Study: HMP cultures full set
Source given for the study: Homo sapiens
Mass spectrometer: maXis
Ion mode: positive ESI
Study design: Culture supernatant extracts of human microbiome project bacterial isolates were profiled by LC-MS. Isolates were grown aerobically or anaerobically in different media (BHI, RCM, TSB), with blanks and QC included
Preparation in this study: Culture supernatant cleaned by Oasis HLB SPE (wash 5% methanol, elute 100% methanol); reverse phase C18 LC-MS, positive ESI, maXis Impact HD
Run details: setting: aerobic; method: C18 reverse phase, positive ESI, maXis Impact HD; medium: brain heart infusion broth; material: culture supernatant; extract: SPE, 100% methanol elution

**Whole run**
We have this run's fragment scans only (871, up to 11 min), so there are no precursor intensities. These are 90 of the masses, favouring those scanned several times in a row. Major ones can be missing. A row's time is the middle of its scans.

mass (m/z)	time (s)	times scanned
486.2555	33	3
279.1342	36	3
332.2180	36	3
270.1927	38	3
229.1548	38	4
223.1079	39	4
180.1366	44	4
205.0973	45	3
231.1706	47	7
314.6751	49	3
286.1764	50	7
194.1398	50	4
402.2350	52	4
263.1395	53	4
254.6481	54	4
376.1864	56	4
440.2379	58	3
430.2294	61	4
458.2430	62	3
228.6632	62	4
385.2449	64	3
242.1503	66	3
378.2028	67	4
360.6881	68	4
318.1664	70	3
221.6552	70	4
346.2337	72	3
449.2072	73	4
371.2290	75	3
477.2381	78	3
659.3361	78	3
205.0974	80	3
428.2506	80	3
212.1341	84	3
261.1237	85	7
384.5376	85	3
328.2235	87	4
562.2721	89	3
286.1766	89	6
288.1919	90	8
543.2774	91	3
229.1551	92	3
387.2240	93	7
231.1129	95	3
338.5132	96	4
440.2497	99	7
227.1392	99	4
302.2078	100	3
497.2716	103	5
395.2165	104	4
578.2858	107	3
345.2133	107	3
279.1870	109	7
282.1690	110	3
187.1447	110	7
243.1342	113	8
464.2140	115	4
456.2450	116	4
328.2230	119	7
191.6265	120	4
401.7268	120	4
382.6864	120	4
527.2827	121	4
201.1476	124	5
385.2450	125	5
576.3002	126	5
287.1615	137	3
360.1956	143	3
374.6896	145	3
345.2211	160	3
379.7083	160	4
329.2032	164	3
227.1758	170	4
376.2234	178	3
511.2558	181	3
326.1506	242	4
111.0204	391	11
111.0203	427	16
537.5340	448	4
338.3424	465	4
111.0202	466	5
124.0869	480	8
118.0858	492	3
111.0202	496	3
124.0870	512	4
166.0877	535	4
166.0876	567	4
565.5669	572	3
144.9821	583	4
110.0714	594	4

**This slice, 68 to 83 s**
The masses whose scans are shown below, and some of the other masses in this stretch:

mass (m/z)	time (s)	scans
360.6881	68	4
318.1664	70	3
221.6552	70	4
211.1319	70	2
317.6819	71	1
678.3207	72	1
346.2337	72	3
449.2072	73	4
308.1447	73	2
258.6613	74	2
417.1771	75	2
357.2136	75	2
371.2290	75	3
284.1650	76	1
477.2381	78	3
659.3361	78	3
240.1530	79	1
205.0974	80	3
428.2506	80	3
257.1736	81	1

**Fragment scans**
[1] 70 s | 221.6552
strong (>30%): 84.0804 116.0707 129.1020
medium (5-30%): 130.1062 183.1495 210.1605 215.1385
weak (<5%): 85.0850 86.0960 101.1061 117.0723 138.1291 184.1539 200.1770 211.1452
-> Unassigned.

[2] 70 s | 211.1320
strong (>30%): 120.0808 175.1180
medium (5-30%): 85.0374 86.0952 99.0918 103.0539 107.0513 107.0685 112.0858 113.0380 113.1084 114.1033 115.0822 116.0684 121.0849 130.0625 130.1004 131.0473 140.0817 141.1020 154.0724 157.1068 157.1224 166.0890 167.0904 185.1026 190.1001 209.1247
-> Low-mass fragments fit 157.1224 C9H17O2+, 86.0952 C5H12N+.

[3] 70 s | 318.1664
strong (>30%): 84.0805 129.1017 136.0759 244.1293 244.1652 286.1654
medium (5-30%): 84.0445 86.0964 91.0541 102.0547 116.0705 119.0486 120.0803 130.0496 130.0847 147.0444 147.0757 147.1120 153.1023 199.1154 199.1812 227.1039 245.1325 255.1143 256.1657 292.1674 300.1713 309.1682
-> Best ion formula, uncertain: C13H24N3O6+. May be an in-source fragment.

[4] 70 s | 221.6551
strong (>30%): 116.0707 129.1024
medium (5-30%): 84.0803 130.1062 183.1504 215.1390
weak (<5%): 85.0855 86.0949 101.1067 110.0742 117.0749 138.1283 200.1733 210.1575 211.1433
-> Unassigned.

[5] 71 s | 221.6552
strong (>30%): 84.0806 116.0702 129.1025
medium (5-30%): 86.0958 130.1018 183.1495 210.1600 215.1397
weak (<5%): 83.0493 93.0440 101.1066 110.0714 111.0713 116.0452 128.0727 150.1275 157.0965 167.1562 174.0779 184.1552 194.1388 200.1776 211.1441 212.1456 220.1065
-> Unknown.

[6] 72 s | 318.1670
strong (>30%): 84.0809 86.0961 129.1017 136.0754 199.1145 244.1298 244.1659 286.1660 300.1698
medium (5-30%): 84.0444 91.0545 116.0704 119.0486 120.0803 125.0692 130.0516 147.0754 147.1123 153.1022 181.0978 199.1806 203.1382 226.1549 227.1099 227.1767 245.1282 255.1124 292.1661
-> Best ion formula, uncertain: C13H24N3O6+. This spectrum alone may not be enough to confirm it.

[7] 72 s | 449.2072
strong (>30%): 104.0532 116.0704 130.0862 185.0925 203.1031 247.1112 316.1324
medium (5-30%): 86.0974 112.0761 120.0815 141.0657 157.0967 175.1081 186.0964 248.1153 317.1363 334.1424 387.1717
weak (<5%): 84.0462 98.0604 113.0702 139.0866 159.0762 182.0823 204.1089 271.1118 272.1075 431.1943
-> Assigned product ions: 247.1112 C10H19N2O3S+, 104.0532 C4H10NS+. [M+H]+ of C18H32N4O7S; a weak lead is CSCCC(NC(=O)C(NC(=O)C(N)C(C)O)C(C)O)C(=O)N1CCCC1C(=O)O or something close to it. Likely class: Carboxylic acids and derivatives.

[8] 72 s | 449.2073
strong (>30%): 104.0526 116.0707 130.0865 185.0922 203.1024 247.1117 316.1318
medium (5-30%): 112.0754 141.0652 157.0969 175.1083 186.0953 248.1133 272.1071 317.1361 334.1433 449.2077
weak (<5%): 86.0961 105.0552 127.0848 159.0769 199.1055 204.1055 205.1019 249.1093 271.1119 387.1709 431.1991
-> [M+H]+ of C18H32N4O7S; a weak lead is CSCCC(NC(=O)C(NC(=O)C(N)C(C)O)C(C)O)C(=O)N1CCCC1C(=O)O or something close to it. Likely class: Carboxylic acids and derivatives.

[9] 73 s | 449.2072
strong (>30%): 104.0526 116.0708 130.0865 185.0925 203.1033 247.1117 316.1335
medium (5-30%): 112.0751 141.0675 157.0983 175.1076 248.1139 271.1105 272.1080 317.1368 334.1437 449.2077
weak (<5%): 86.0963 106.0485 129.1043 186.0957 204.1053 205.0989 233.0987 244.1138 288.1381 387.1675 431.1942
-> Assigned ions: 247.1117 C10H19N2O3S+, 104.0526 C4H10NS+. [M+H]+ of C18H32N4O7S; a weak lead is CSCCC(NC(=O)C(NC(=O)C(N)C(C)O)C(C)O)C(=O)N1CCCC1C(=O)O or something close to it.

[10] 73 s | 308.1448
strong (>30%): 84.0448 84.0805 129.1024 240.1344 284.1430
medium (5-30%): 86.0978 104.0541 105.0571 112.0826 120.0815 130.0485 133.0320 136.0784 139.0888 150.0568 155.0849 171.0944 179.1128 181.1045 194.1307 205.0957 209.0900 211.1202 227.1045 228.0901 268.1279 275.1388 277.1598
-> Ranked ion formulas (unconfirmed): C11H22N3O7+ 0.12. Low-mass fragments fit 155.0849 C12H11+, 84.0805 C5H10N+, 84.0448 C4H6NO+.

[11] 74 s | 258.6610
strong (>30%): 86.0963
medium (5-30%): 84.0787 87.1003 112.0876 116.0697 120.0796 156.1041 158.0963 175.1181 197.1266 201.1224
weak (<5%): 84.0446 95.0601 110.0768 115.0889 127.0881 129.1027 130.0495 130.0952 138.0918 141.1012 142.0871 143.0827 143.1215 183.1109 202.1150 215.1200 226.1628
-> Unassigned.

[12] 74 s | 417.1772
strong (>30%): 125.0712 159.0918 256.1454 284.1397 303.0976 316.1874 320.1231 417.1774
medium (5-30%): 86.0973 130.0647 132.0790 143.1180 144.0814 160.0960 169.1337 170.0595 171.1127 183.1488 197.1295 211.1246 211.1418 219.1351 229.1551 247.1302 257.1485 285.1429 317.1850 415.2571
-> Likely O=C(O)CC(NC(=O)C(Cc1c[nH]c2ccccc12)NC(=O)C1CCCN1)C(=O)O or a close isomer (C20H24N4O6, [M+H]+).

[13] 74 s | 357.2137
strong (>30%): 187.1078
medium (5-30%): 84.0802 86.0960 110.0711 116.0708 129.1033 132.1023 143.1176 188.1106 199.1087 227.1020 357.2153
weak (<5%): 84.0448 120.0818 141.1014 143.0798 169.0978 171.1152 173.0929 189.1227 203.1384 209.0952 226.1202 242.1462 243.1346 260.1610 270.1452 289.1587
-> Assigned ions: 187.1078 C8H15N2O3+, 143.1176 C7H15N2O+, 116.0708 C5H10NO2+, 110.0711 C5H8N3+, 86.0960 C5H12N+, 84.0802 C5H10N+. Ion C16H29N4O5+, likely [M+H]+ of C16H28N4O5; structure open.
Ranked candidates for C16H28N4O5 [M+H]+: 0.10 CC(=O)NC(CCCCN)C(=O)N1CCCC(C(=O)NCC(=O)O)C1 | 0.90 other

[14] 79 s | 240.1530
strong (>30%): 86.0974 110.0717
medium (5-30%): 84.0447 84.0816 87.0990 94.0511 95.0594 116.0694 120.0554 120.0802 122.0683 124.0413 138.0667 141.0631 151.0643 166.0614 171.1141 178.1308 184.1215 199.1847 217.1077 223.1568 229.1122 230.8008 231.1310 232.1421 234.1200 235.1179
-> Low-mass fragments fit 86.0974 C5H12N+, 84.0816 C5H10N+.

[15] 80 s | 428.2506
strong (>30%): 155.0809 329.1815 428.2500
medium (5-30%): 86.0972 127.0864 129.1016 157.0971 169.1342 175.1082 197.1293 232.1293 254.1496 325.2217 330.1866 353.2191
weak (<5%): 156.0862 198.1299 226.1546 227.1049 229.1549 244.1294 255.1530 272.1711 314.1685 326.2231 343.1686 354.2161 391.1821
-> Fragment formulas: 329.1815 C14H25N4O5+, 155.0809 C7H11N2O2+. Likely CC(C)C(N)C(=O)N1CCCC1C(=O)NCC(=O)NC(C(=O)NCC(=O)O)C(C)C or a close isomer (C19H33N5O6, [M+H]+). Likely class: Polypeptides.

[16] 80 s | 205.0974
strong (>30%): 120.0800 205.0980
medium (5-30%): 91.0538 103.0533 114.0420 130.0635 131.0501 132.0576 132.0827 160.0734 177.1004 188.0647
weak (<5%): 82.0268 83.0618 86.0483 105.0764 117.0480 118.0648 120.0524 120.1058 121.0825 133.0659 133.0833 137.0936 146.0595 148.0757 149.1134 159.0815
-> [M+H]+ of C11H12N2O2; a weak lead is O=C1CNC(=O)C(Cc2ccccc2)N1 or something close to it.

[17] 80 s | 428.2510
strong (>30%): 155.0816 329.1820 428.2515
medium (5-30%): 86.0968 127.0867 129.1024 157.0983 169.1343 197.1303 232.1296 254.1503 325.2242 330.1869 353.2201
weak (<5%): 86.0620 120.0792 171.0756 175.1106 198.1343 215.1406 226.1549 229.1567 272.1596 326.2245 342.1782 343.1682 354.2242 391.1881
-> Peaks explained: 353.2201 C17H29N4O4+, 329.1820 C14H25N4O5+, 169.1343 C9H17N2O+, 155.0816 C7H11N2O2+, 129.1024 C6H13N2O+, 127.0867 C6H11N2O+. Likely CC(C)C(N)C(=O)N1CCCC1C(=O)NCC(=O)NC(C(=O)NCC(=O)O)C(C)C or a close isomer (C19H33N5O6, [M+H]+).

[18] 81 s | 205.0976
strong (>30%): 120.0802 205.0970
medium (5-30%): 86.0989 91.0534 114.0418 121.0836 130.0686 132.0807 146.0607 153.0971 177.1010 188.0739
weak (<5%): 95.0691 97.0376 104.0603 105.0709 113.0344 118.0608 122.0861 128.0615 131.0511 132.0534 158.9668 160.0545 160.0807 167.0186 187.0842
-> Ion C11H13N2O2+, likely [M+H]+ of C11H12N2O2; structure open. This scan alone may not settle the call.
Ranked candidates for C11H12N2O2 [M+H]+: 0.38 O=C1CNC(=O)C(Cc2ccccc2)N1 | 0.03 5-benzyl-1,3-diazinane-4,6-dione, O=C1NCNC(=O)C1Cc1ccccc1 | 0.59 other

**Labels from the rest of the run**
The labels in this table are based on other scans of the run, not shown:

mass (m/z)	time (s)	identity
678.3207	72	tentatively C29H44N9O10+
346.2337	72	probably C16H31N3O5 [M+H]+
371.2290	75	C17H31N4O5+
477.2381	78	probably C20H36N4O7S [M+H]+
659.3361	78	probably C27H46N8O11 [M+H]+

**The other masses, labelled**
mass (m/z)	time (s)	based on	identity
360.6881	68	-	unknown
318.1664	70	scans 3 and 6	tentatively C13H24N3O6+
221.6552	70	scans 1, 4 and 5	unknown
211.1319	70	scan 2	unknown
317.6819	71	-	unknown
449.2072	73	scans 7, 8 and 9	tentatively CSCCC(NC(=O)C(NC(=O)C(N)C(C)O)C(C)O)C(=O)N1CCCC1C(=O)O or an isomer, C18H32N4O7S [M+H]+
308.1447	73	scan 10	unknown
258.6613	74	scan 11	unknown
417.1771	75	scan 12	likely O=C(O)CC(NC(=O)C(Cc1c[nH]c2ccccc12)NC(=O)C1CCCN1)C(=O)O or an isomer, C20H24N4O6 [M+H]+
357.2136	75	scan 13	probably C16H28N4O5 [M+H]+
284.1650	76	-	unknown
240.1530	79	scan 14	unknown
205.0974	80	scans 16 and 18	tentatively O=C1CNC(=O)C(Cc2ccccc2)N1 or an isomer, C11H12N2O2 [M+H]+
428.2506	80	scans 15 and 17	likely CC(C)C(N)C(=O)N1CCCC1C(=O)NCC(=O)NC(C(=O)NCC(=O)O)C(C)C or an isomer, C19H33N5O6 [M+H]+
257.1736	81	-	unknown